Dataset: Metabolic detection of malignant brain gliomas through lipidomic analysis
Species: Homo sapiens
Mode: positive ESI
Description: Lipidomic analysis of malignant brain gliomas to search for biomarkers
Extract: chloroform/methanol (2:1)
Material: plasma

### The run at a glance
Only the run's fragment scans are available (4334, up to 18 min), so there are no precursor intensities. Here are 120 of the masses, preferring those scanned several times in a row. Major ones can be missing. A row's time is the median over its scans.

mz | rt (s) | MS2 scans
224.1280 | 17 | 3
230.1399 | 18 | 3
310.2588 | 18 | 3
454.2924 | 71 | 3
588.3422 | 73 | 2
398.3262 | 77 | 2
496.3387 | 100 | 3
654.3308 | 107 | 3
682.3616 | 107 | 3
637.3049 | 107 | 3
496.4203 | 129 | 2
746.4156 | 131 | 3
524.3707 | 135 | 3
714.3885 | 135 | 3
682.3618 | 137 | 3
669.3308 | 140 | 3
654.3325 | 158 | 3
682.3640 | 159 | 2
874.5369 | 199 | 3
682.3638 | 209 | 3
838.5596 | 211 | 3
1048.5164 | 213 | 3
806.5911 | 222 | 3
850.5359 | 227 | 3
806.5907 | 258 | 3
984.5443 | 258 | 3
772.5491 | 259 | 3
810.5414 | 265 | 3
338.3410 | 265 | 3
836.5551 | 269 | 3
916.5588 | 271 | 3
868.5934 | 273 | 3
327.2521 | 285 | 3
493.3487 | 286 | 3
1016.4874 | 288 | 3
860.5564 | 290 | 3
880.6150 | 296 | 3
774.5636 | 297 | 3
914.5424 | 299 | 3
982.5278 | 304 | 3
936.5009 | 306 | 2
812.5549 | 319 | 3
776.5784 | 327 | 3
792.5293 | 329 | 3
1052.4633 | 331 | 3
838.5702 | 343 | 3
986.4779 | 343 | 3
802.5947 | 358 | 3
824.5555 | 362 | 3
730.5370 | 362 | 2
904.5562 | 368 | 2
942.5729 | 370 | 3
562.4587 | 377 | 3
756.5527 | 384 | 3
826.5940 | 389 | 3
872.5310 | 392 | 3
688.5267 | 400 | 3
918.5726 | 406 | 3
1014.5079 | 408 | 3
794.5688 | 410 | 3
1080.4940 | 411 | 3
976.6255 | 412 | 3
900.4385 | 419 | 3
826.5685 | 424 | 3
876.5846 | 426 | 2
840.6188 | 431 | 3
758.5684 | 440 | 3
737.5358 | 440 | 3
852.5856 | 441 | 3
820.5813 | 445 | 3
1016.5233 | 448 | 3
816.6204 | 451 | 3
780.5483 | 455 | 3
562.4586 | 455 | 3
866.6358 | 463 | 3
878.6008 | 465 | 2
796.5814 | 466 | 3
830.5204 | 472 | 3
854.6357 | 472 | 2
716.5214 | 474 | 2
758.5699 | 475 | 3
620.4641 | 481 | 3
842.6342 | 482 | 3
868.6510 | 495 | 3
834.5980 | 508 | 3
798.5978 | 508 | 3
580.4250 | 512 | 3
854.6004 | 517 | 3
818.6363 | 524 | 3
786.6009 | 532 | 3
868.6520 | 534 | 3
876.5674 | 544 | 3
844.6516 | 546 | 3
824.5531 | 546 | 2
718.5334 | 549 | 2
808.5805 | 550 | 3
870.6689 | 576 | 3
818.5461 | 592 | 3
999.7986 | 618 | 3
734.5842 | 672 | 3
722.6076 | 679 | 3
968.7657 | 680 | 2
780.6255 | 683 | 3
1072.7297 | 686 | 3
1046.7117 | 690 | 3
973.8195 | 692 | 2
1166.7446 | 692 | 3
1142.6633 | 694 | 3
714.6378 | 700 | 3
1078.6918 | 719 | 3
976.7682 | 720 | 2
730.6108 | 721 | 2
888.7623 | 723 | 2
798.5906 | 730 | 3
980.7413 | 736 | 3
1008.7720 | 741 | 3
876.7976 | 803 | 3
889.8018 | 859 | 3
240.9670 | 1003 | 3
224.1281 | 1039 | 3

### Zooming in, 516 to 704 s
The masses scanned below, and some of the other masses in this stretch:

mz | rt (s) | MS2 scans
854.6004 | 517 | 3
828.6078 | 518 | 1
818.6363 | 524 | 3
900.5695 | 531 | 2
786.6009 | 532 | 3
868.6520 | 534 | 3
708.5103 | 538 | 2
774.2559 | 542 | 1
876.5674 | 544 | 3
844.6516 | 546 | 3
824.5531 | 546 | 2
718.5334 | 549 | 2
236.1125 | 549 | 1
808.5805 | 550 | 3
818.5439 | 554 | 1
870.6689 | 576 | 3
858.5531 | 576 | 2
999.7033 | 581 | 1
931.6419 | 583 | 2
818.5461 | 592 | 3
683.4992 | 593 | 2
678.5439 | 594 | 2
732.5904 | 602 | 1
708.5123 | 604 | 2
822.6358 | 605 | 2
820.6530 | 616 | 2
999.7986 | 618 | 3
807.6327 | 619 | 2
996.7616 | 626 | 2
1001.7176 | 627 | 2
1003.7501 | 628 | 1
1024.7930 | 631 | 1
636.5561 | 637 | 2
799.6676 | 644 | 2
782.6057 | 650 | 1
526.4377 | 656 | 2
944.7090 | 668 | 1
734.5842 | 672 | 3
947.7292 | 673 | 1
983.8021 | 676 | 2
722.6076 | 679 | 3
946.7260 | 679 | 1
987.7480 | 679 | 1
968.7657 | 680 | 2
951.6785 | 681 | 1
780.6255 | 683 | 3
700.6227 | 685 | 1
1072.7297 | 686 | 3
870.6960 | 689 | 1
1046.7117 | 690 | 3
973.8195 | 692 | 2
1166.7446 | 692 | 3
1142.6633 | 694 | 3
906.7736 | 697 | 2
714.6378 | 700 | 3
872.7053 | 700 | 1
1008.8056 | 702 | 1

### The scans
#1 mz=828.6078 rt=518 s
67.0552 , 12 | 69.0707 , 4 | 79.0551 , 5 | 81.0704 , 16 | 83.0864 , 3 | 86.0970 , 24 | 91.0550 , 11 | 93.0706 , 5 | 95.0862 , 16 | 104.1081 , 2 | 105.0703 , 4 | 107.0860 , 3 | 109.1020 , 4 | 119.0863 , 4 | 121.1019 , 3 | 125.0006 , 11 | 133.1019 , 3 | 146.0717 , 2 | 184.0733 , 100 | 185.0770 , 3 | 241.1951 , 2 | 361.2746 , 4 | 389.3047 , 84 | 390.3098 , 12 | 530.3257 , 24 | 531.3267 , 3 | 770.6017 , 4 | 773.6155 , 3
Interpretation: Fragments with one fitting formula: 95.0862 C7H11+, 91.0550 C7H7+, 86.0970 C5H12N+, 81.0704 C6H9+, 67.0552 C5H7+.

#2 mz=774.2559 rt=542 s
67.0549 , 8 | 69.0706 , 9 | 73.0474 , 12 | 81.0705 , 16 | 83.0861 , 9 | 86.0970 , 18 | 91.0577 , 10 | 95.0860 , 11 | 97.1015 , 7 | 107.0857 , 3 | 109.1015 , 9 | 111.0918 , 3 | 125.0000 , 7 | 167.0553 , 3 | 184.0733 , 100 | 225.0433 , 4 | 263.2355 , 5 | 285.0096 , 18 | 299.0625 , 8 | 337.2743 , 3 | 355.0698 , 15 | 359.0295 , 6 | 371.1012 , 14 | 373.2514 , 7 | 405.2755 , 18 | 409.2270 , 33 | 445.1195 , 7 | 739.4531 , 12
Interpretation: Likely siloxane background ion. This scan alone may not settle the call.

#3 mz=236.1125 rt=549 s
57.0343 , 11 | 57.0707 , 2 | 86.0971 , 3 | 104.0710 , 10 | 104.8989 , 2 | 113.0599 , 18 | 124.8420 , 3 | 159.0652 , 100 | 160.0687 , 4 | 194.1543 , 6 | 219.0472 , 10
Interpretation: Losses from the precursor: C5H8O4 to 104.0710. Assigned product ions: 159.0652 C7H11O4+, 113.0599 C6H9O2+, 57.0343 C3H5O+. Likely triacetin, CC(=O)OCC(COC(C)=O)OC(C)=O or a close isomer (C9H14O6, [M+NH4]+).
Structure candidates for C9H14O6 [M+NH4]+, most likely first: triacetin, CC(=O)OCC(COC(C)=O)OC(C)=O (0.42); 1,1-diacetyloxypropan-2-yl acetate, CC(=O)OC(C)C(OC(C)=O)OC(C)=O (0.04); something else (0.54)

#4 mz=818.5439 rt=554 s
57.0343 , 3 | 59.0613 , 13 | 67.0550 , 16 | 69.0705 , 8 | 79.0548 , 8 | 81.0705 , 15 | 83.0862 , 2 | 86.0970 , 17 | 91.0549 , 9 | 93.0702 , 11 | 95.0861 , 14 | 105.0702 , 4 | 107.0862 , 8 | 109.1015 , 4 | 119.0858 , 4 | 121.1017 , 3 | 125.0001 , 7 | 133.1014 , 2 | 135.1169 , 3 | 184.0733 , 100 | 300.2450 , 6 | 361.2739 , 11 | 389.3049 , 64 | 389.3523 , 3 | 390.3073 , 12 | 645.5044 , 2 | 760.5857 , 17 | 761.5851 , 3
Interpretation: Fragments with one fitting formula: 95.0861 C7H11+, 86.0970 C5H12N+, 81.0705 C6H9+, 67.0550 C5H7+, 59.0613 C2H7N2+.

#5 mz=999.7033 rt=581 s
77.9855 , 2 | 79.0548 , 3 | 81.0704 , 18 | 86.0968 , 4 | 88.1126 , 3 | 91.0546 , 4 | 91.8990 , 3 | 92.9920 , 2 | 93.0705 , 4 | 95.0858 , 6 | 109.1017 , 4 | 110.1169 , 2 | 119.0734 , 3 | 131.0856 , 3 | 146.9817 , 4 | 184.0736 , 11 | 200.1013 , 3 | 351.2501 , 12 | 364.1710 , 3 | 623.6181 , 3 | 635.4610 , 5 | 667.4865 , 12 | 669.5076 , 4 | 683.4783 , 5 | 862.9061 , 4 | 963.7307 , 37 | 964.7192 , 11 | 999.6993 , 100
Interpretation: Losses from the precursor: HCl to 963.7307. Fragments with one fitting formula: 95.0858 C7H11+, 93.0705 C7H9+, 91.0546 C7H7+, 86.0968 C5H12N+, 81.0704 C6H9+.

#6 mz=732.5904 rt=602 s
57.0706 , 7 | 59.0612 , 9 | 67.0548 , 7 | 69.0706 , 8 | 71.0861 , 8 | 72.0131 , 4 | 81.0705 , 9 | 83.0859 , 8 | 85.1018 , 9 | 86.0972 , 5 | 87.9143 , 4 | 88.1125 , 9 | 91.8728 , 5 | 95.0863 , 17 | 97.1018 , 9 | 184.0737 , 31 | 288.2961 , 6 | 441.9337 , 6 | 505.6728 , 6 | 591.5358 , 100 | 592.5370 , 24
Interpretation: C41H83NO7P+; most likely C41H82NO7P as [M+H]+. No structure assigned.

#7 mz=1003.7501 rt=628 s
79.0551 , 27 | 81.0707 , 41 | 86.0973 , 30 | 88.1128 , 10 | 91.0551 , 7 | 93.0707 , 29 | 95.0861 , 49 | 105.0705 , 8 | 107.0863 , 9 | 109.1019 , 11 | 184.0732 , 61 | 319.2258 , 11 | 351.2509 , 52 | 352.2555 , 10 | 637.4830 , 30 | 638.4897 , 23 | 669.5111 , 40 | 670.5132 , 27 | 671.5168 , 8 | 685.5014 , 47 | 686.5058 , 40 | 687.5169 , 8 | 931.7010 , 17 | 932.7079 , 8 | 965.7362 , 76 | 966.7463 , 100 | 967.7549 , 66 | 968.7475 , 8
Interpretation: Fragments with one fitting formula: 95.0861 C7H11+, 93.0707 C7H9+, 86.0973 C5H12N+, 81.0707 C6H9+, 79.0551 C6H7+.

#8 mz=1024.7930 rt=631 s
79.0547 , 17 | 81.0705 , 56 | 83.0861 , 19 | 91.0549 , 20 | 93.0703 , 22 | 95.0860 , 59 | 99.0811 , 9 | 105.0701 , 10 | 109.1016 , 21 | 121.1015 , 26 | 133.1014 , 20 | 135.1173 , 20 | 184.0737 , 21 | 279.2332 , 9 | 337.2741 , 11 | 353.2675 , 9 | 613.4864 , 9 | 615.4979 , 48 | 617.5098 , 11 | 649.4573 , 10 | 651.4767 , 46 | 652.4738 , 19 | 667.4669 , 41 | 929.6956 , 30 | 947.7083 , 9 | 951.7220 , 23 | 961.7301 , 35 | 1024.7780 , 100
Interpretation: Fragments with one fitting formula: 121.1015 C9H13+, 109.1016 C8H13+, 95.0860 C7H11+, 93.0703 C7H9+, 81.0705 C6H9+.

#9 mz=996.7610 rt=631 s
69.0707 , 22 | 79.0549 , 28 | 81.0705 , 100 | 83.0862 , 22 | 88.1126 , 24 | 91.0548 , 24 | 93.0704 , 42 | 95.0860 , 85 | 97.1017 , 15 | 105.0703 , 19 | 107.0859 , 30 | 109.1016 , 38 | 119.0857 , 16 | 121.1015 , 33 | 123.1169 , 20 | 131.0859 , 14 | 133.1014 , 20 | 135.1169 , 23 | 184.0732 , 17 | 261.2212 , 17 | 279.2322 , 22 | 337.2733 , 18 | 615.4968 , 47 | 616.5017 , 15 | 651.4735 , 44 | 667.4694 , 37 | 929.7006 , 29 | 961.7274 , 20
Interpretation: Losses from the precursor: H2O + NH3 to 961.7274. Fragments with one fitting formula: 121.1015 C9H13+, 109.1016 C8H13+, 95.0860 C7H11+, 93.0704 C7H9+, 81.0705 C6H9+.

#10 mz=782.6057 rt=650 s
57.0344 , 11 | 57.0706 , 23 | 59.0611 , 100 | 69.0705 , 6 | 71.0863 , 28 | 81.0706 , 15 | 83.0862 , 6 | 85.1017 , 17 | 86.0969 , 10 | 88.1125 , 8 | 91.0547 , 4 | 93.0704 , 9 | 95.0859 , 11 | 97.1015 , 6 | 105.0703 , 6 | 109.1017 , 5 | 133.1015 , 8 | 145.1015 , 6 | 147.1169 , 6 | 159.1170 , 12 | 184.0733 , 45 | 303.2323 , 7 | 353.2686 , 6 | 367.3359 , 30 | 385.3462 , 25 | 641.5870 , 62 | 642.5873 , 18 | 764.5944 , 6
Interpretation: Losses from the precursor: C2H8NO4P to 641.5870. Tentative composition C45H85NO7P+.

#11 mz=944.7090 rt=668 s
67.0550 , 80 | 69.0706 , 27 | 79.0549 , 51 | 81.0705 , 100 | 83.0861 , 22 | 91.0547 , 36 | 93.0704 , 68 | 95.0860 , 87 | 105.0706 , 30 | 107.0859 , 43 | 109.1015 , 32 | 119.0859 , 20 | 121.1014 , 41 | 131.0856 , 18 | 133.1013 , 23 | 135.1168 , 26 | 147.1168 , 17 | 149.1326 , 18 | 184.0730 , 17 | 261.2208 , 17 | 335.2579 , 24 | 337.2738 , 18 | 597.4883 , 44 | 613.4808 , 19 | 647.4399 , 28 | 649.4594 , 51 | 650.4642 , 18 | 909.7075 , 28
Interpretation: Fragments with one fitting formula: 95.0860 C7H11+, 93.0704 C7H9+, 81.0705 C6H9+, 79.0549 C6H7+, 67.0550 C5H7+.

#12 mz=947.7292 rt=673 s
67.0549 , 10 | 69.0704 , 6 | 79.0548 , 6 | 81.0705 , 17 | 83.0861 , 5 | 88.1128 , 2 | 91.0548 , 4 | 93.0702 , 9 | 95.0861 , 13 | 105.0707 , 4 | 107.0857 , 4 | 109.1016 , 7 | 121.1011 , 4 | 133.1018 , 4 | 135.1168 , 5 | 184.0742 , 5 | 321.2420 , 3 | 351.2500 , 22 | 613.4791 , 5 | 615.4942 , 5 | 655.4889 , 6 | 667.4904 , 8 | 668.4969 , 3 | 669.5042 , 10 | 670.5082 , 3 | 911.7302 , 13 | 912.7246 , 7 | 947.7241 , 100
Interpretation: Fragments with one fitting formula: 109.1016 C8H13+, 95.0861 C7H11+, 93.0702 C7H9+, 81.0705 C6H9+, 67.0549 C5H7+.

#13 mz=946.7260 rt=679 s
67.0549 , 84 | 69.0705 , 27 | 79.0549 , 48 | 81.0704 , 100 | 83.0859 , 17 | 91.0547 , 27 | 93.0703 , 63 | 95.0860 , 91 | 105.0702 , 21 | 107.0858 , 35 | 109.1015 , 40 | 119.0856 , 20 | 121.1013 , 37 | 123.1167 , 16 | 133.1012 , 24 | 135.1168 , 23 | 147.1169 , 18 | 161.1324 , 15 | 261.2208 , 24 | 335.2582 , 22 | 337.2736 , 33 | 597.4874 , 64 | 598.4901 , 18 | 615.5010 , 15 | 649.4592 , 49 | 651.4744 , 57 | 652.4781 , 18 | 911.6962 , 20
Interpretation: Losses from the precursor: H2O + NH3 to 911.6962. Fragments with one fitting formula: 95.0860 C7H11+, 93.0703 C7H9+, 81.0704 C6H9+, 79.0549 C6H7+, 67.0549 C5H7+.

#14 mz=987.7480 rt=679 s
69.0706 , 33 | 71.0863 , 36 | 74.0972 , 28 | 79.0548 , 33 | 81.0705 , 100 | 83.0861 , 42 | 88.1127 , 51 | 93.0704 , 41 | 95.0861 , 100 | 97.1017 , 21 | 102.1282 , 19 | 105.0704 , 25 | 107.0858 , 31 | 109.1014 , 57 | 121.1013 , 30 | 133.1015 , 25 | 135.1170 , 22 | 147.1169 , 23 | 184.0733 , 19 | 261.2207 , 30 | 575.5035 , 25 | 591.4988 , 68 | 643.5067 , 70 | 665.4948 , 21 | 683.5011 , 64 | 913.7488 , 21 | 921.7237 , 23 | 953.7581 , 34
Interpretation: Losses from the precursor: C2H2O3 to 913.7488. Fragments with one fitting formula: 109.1014 C8H13+, 95.0861 C7H11+, 88.1127 C5H14N+, 83.0861 C6H11+, 81.0705 C6H9+.

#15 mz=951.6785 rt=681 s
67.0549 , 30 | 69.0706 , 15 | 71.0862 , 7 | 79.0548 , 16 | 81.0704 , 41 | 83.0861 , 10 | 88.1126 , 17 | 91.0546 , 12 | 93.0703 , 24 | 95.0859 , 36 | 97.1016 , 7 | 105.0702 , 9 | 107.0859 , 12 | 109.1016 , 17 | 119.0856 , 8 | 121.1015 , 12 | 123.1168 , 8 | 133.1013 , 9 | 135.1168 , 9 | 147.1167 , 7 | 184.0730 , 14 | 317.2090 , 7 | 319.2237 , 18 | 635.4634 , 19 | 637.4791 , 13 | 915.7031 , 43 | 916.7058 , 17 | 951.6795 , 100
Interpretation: Losses from the precursor: HCl to 915.7031. Fragments with one fitting formula: 109.1016 C8H13+, 95.0859 C7H11+, 93.0703 C7H9+, 81.0704 C6H9+, 67.0549 C5H7+.

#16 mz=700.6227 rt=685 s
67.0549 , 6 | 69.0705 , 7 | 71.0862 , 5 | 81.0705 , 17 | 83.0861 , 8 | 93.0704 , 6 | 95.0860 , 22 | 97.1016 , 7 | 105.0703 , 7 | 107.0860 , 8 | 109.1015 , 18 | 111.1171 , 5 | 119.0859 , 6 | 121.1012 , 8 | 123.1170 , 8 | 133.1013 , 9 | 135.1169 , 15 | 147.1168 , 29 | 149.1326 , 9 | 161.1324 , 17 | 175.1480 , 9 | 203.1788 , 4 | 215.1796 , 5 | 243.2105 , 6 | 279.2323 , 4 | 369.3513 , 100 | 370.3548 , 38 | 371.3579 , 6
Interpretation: C45H82NO4+; most likely C45H78O4 as [M+NH4]+. No structure assigned.

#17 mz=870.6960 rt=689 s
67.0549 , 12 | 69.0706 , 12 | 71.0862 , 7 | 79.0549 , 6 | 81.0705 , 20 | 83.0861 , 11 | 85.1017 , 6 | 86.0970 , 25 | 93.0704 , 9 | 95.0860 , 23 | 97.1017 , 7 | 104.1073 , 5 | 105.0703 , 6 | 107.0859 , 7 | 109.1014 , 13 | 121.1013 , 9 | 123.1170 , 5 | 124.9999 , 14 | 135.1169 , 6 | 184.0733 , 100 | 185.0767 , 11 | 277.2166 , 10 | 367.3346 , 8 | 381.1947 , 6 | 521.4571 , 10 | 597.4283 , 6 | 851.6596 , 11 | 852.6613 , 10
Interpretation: phosphatidylcholine; PC 42:2; C50H96NO8P; [M+H]+.

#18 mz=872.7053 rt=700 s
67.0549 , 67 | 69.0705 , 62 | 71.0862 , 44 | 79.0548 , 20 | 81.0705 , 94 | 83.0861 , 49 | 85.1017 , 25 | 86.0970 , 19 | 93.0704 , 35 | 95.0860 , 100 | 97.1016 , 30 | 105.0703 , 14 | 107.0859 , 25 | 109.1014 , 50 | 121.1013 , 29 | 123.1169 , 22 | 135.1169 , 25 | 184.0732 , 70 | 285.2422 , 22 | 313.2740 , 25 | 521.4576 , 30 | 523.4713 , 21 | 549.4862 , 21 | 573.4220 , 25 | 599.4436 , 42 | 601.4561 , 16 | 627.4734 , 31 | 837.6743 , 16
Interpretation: Assigned ions: 95.0860 C7H11+, 81.0705 C6H9+. Lipid: PC 42:1 (C50H98NO8P, [M+H]+). Only the total of carbons and double bonds is known.

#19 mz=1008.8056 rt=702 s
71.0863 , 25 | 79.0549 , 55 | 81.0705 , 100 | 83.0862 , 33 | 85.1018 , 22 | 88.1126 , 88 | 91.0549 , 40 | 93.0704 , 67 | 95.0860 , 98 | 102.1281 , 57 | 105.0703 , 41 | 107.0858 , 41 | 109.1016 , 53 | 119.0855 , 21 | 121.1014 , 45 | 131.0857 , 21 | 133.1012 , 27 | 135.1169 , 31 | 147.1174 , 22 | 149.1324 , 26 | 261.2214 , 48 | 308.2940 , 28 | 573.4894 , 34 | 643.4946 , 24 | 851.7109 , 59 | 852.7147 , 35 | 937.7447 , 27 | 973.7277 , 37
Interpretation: Fragments with one fitting formula: 102.1281 C6H16N+, 95.0860 C7H11+, 93.0704 C7H9+, 88.1126 C5H14N+, 81.0705 C6H9+.

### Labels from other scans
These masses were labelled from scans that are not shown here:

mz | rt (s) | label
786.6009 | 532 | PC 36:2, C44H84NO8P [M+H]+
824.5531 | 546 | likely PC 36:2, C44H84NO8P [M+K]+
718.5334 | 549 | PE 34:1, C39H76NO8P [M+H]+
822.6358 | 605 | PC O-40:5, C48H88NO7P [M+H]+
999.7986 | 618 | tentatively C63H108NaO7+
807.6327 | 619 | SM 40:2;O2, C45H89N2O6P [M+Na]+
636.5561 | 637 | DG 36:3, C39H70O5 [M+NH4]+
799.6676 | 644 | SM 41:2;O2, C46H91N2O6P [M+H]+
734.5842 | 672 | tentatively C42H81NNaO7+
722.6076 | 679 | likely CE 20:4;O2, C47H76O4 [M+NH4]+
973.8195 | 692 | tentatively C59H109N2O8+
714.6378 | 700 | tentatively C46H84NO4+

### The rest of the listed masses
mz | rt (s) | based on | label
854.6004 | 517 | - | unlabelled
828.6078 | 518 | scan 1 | unlabelled
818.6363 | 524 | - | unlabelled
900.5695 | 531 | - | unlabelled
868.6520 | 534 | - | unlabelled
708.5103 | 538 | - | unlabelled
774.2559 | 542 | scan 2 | probably a siloxane background ion
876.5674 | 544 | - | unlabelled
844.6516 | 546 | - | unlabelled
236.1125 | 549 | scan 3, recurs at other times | likely triacetin or an isomer, C9H14O6 [M+NH4]+ (perhaps background, or a peak's tail)
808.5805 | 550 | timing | probably [M+Na]+ of the molecule that gives 824.5531 (likely PC 36:2)
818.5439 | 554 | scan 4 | unlabelled
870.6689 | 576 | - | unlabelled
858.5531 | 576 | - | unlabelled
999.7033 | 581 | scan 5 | unlabelled
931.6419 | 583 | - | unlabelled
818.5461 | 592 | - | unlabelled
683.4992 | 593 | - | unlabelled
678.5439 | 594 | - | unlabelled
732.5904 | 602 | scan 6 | probably C41H82NO7P [M+H]+
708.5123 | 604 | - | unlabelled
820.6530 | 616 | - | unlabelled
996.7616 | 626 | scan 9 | unlabelled
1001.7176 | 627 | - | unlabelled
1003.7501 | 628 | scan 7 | unlabelled
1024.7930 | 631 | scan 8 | unlabelled
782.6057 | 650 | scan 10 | tentatively C45H85NO7P+
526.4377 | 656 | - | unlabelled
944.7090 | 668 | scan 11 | unlabelled
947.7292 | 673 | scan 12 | unlabelled
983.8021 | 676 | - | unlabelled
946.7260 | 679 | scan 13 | unlabelled
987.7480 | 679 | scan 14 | unlabelled
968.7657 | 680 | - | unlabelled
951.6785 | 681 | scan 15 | unlabelled
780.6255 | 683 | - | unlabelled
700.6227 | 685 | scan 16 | probably C45H78O4 [M+NH4]+
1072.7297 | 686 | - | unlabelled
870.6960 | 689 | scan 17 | PC 42:2, C50H96NO8P [M+H]+
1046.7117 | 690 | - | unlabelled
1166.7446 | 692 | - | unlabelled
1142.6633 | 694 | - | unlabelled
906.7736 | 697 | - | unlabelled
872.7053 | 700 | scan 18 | PC 42:1, C50H98NO8P [M+H]+
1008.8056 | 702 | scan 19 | unlabelled

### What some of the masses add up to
- At 546 s, 2 masses probably come from one molecule, likely PC 36:2 (C44H84NO8P): 824.5531 [M+K]+ and 808.5805 [M+Na]+.